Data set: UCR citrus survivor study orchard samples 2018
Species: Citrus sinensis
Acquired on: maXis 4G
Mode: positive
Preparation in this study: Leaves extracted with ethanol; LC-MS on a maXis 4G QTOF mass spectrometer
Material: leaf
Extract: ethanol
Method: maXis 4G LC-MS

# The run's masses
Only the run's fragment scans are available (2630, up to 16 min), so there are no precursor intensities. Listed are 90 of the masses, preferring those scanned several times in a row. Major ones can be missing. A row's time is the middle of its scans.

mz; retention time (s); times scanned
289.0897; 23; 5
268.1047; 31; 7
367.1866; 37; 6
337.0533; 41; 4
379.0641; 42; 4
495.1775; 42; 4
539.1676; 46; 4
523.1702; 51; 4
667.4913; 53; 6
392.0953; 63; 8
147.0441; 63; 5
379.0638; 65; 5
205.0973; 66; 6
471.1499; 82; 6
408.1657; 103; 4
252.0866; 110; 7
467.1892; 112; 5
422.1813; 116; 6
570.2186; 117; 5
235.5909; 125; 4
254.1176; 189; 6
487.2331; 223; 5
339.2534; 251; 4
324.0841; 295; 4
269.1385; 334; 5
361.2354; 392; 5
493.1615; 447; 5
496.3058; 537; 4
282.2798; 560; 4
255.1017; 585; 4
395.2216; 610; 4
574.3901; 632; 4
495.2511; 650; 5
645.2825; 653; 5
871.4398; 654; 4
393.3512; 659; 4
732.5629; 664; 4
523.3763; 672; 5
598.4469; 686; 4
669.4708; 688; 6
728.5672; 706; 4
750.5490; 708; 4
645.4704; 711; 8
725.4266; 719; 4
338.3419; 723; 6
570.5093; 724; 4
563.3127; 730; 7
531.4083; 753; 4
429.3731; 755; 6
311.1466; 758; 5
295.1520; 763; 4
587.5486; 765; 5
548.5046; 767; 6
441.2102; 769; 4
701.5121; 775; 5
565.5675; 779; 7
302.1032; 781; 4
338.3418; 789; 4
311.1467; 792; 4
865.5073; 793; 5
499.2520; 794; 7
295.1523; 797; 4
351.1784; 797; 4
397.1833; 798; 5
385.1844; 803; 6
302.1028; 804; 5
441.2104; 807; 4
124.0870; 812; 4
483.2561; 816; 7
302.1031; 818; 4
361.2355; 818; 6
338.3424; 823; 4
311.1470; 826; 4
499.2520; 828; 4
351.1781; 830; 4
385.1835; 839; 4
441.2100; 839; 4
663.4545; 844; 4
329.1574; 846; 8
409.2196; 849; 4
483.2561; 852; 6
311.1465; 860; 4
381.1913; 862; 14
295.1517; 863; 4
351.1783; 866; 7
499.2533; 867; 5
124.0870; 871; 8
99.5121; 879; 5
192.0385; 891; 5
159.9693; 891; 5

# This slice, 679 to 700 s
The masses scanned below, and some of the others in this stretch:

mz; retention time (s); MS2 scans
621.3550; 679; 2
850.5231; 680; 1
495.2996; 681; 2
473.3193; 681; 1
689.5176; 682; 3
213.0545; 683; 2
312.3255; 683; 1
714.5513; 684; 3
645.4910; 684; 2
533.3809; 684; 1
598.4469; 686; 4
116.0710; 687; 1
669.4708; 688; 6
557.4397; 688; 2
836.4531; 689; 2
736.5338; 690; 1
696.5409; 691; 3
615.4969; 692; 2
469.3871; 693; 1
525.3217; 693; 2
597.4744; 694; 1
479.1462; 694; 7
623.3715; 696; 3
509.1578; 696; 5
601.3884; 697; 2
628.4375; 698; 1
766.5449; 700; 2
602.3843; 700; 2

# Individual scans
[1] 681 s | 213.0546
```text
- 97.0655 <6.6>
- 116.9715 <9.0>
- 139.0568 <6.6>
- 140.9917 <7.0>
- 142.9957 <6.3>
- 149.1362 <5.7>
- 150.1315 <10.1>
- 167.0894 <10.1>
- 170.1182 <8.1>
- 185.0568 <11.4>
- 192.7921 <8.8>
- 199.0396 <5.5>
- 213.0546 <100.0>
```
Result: Tentative composition C13H9O3+. This scan alone may not settle the call.

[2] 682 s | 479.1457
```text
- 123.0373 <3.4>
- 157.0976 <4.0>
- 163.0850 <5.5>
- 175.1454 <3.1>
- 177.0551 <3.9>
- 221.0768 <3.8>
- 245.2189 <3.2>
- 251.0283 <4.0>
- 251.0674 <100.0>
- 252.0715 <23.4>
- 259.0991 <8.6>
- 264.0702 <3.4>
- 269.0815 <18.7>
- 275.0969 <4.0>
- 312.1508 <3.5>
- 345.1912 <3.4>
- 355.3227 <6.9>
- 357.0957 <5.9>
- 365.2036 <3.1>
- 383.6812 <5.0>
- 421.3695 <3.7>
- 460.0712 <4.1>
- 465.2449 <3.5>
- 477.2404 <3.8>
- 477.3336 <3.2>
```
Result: Composition C28H24NaO6+; not identified further. This scan alone may not settle the call.
Peak formulas, by exact mass:
  269.0815 = C16H13O4+
  251.0674 = C14H12NaO3+

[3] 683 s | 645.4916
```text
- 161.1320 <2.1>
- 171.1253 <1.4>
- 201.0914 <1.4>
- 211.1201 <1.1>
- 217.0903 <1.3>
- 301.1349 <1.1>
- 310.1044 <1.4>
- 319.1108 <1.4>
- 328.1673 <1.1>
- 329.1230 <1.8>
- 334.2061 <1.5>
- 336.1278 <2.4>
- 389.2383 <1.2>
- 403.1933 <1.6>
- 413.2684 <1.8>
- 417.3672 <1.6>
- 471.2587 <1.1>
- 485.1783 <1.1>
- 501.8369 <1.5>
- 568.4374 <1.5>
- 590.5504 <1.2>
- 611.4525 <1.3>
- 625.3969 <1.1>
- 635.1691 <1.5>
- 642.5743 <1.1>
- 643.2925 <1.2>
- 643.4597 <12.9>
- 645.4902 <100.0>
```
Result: Low-mass fragments fit 161.1320 C12H17+. No formula scored well. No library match.

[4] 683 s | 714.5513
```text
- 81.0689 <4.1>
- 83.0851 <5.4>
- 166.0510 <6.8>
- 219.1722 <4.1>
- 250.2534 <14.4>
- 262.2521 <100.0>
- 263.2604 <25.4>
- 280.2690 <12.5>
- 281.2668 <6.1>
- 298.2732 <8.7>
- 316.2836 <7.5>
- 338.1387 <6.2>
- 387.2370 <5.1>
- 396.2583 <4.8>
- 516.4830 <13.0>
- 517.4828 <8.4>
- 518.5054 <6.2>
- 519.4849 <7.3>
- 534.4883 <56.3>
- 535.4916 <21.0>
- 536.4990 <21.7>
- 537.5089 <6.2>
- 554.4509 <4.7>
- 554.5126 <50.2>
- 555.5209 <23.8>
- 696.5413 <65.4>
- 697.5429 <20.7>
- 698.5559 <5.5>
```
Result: A weak lead: HexCer 34:2;O3, C40H75NO9, [M+H]+.
Peak formulas, by exact mass:
  696.5413 = C40H74NO8+
  554.5126 = C34H68NO4+
  534.4883 = C34H64NO3+
  517.4828 = C31H65O5+
  396.2583 = C18H38NO8+
  387.2370 = C20H35O7+
  316.2836 = C18H38NO3+
  298.2732 = C18H36NO2+
  262.2521 = C18H32N+
  250.2534 = C17H32N+
  83.0851 = C6H11+
  81.0689 = C6H9+

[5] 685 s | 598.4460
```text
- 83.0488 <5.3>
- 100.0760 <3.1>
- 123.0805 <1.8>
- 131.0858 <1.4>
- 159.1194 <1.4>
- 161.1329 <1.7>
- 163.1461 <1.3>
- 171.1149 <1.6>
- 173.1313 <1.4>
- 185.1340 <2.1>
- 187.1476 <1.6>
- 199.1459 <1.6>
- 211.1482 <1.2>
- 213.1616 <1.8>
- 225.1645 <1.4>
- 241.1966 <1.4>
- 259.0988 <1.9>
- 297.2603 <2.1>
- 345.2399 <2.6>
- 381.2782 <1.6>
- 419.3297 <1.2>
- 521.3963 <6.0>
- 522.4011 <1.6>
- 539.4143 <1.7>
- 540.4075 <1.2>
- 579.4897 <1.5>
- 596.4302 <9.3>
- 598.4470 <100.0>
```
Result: Tentative composition C37H60NO5+.

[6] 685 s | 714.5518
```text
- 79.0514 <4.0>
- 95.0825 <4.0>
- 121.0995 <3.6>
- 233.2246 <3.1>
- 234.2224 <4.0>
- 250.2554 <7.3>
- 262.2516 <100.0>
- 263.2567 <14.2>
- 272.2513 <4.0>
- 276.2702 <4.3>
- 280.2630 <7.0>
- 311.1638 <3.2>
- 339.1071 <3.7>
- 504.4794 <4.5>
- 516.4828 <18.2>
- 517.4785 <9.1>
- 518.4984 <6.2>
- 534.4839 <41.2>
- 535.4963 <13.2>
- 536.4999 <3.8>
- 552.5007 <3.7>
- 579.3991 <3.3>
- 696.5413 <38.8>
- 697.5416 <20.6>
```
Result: Tentative composition C40H76NO9+. Another ion of the same compound would help confirm this.
Peak formulas, by exact mass:
  696.5413 = C40H74NO8+
  517.4785 = C38H61+
  504.4794 = C33H62NO2+
  280.2630 = C18H34NO+
  262.2516 = C18H32N+
  234.2224 = C16H28N+

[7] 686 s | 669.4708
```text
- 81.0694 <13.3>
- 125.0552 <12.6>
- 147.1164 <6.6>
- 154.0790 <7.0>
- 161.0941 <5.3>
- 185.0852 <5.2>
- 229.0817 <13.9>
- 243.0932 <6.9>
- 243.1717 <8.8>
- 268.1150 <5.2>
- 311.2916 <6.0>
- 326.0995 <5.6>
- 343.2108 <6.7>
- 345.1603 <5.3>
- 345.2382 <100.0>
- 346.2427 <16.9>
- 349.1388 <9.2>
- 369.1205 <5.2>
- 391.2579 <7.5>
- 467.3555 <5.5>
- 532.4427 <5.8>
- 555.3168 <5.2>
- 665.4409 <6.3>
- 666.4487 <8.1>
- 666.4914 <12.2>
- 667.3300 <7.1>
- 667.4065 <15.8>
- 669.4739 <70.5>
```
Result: Low-mass fragments fit 147.1164 C11H15+, 81.0694 C6H9+. No formula scored well. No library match.

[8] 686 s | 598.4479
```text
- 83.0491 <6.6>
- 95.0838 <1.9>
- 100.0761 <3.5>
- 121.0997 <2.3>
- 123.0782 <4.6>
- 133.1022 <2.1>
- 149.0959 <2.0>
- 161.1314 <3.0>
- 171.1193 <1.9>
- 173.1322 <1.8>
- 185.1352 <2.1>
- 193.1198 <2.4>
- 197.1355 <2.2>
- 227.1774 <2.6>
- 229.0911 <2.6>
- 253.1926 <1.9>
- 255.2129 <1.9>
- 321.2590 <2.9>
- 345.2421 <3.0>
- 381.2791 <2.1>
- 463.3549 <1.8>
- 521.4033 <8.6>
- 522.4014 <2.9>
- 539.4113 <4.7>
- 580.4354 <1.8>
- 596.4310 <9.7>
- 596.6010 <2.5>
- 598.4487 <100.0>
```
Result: Tentative composition C37H60NO5+. This scan alone may not settle the call.

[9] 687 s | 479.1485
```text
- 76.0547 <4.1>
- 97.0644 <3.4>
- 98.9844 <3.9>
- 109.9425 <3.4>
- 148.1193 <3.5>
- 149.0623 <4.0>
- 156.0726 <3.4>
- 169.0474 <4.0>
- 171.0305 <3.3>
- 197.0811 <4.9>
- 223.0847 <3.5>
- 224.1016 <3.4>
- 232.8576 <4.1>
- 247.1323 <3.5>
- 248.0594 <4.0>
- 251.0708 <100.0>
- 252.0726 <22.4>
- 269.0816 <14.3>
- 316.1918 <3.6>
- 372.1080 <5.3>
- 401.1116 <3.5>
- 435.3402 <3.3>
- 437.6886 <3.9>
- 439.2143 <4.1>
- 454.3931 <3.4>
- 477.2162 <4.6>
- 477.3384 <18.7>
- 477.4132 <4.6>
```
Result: Tentative composition C28H24NaO6+. This scan alone may not settle the call.
Peak formulas, by exact mass:
  269.0816 = C16H13O4+
  251.0708 = C16H11O3+
  197.0811 = C10H13O4+

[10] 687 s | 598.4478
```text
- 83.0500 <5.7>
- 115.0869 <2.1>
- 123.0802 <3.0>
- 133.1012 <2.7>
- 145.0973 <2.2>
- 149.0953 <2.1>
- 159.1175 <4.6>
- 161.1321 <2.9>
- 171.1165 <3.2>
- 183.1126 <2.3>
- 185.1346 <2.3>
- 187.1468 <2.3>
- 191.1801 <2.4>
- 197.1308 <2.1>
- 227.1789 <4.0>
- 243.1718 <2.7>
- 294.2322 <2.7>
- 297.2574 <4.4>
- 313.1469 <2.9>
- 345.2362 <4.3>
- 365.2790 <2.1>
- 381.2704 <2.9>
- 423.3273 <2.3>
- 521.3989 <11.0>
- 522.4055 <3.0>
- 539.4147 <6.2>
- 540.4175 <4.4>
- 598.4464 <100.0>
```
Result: Tentative composition C37H60NO5+.
Peak formulas, by exact mass:
  540.4175 = C35H56O4+•
  522.4055 = C35H54O3+•
  521.3989 = C35H53O3+
  423.3273 = C29H43O2+
  297.2574 = C22H33+
  227.1789 = C17H23+
  191.1801 = C14H23+
  171.1165 = C13H15+
  161.1321 = C12H17+
  159.1175 = C12H15+
  149.0953 = C10H13O+
  133.1012 = C10H13+
  123.0802 = C8H11O+
  83.0500 = C5H7O+
Structure candidates for C37H59NO5 [M+H]+, most likely first:
  14% CCC=CCC=CCC=CCC=CCC=CCC=CCCC(=O)OC(CCCCCC)CCCCCC(=O)NCC(=O)O
  86% something else

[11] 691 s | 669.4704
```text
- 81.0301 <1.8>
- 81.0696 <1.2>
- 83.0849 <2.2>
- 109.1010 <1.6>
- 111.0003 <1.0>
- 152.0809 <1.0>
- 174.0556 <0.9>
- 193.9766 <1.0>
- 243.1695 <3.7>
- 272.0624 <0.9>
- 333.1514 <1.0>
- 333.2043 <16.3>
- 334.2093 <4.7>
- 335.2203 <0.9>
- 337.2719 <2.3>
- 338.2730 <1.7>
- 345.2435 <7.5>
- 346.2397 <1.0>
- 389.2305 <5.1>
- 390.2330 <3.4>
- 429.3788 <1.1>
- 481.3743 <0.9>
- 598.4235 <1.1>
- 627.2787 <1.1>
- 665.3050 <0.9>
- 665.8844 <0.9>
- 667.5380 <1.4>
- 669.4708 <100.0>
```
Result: Low-mass fragments fit 109.1010 C8H13+, 83.0849 C6H11+, 81.0696 C6H9+. No formula scored well. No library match.

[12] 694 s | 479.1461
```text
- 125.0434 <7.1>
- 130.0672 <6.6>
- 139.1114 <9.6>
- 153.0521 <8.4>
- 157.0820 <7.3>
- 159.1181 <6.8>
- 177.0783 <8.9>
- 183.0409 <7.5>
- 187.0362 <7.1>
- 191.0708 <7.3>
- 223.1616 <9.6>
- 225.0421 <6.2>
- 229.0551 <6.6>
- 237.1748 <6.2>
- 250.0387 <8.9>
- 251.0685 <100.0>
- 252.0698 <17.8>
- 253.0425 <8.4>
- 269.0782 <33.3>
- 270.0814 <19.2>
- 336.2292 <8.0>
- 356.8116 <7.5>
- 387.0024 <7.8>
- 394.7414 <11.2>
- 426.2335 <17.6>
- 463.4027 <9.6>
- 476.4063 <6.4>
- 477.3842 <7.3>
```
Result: Composition C28H24NaO6+; not identified further. This scan alone may not settle the call.
Peak formulas, by exact mass:
  269.0782 = C14H14NaO4+
  251.0685 = C14H12NaO3+
  191.0708 = C11H11O3+
  187.0362 = C9H8NaO3+
  183.0409 = C10H8NaO2+
  153.0521 = C6H10NaO3+
  139.1114 = C9H15O+
  125.0434 = C3H9O5+

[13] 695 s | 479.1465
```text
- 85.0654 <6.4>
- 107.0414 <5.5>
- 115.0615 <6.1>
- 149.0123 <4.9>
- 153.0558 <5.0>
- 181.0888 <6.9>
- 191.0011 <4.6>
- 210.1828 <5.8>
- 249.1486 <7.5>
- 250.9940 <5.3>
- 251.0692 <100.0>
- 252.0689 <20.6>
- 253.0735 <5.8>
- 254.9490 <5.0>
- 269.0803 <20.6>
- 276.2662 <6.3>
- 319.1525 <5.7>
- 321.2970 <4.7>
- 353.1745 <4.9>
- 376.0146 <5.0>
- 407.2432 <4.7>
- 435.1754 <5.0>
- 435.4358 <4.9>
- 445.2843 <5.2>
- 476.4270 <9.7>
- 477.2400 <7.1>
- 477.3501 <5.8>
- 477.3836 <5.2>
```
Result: Tentative composition C28H24NaO6+. This scan alone may not settle the call.
Peak formulas, by exact mass:
  269.0803 = C16H13O4+
  251.0692 = C16H11O3+
  85.0654 = C5H9O+

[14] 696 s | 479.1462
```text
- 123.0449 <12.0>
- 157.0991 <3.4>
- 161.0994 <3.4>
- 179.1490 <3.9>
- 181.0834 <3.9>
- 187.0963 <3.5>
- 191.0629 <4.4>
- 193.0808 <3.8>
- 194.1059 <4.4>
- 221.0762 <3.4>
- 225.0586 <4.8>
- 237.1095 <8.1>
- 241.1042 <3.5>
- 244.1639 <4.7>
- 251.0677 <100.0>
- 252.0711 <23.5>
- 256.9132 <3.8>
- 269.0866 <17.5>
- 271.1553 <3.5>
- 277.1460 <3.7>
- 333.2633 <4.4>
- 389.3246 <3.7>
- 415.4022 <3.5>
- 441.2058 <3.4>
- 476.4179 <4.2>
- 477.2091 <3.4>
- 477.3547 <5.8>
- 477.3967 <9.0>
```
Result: Tentative composition C28H24NaO6+.
Peak formulas, by exact mass:
  251.0677 = C14H12NaO3+
  123.0449 = C7H7O2+

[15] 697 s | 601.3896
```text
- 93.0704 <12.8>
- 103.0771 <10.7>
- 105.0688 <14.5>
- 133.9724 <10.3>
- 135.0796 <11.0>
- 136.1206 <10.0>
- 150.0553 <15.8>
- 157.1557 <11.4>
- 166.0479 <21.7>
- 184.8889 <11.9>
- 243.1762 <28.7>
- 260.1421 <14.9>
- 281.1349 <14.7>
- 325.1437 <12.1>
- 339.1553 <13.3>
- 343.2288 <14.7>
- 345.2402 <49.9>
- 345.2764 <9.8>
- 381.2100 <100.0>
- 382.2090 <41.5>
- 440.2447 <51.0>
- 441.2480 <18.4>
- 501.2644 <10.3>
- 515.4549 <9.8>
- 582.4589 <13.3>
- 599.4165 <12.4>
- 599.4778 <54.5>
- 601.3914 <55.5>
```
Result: Low-mass fragments fit 93.0704 C7H9+. No formula scored well. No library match.

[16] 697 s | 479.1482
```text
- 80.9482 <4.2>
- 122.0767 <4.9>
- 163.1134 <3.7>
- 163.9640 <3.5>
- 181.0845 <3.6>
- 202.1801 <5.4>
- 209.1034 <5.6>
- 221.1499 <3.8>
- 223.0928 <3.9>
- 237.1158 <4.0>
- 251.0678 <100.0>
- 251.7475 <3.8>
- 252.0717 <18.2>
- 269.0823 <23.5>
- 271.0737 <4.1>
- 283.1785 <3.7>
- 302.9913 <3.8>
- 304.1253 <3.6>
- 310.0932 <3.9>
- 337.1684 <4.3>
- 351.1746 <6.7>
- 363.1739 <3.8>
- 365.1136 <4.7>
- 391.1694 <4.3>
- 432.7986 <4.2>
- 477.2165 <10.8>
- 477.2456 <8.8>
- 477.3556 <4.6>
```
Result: Tentative composition C28H24NaO6+. This scan alone may not settle the call.
Peak formulas, by exact mass:
  365.1136 = C23H18NaO3+
  351.1746 = C26H23O+
  271.0737 = C17H12NaO2+
  251.0678 = C14H12NaO3+

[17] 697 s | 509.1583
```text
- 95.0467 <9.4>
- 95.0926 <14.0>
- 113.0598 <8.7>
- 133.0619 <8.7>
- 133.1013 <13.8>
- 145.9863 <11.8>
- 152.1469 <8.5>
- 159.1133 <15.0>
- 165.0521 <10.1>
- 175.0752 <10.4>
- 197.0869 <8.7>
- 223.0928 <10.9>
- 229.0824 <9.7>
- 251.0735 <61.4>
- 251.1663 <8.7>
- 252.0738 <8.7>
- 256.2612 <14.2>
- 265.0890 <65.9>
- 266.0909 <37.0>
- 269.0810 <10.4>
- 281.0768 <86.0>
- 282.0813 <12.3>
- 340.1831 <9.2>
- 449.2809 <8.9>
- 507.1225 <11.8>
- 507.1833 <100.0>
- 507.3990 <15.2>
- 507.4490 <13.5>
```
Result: Low-mass fragments fit 133.1013 C10H13+, 113.0598 C6H9O2+. No formula scored well. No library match.

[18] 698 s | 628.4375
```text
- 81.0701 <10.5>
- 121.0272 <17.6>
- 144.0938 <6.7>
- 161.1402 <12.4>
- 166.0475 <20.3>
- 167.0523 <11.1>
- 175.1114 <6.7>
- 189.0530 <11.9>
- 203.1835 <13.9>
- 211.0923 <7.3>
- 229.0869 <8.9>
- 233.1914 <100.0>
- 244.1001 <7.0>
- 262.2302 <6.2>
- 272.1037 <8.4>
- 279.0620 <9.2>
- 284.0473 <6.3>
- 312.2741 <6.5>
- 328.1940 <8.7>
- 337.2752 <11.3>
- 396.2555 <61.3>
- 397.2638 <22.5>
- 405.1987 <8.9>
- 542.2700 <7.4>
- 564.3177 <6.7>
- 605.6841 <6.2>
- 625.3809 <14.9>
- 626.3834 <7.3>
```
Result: Low-mass fragments fit 161.1402 C6H17N4O+, 81.0701 C6H9+. No formula scored well. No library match.

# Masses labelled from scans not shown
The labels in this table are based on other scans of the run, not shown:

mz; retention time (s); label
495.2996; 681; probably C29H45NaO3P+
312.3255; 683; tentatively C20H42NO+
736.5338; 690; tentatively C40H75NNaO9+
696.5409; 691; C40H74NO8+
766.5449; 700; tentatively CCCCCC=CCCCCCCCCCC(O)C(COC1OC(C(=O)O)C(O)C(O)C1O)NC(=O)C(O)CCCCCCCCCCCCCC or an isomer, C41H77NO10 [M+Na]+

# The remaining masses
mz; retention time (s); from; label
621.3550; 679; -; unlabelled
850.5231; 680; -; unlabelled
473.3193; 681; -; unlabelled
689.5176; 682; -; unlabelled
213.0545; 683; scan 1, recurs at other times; tentatively C13H9O3+ (perhaps background, or a peak's tail)
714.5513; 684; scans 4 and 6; tentatively HexCer 34:2;O3, C40H75NO9 [M+H]+
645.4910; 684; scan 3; unlabelled
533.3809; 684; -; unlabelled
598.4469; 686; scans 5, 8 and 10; tentatively C37H60NO5+
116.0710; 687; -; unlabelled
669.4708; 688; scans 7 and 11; unlabelled
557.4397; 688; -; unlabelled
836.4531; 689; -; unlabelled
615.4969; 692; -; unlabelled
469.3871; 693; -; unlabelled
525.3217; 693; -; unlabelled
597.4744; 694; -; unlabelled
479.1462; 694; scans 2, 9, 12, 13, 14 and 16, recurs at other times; probably C28H24NaO6+ (perhaps background, or a peak's tail)
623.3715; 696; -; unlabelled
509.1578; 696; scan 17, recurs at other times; unlabelled (perhaps background, or a peak's tail)
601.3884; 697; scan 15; unlabelled
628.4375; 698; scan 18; unlabelled
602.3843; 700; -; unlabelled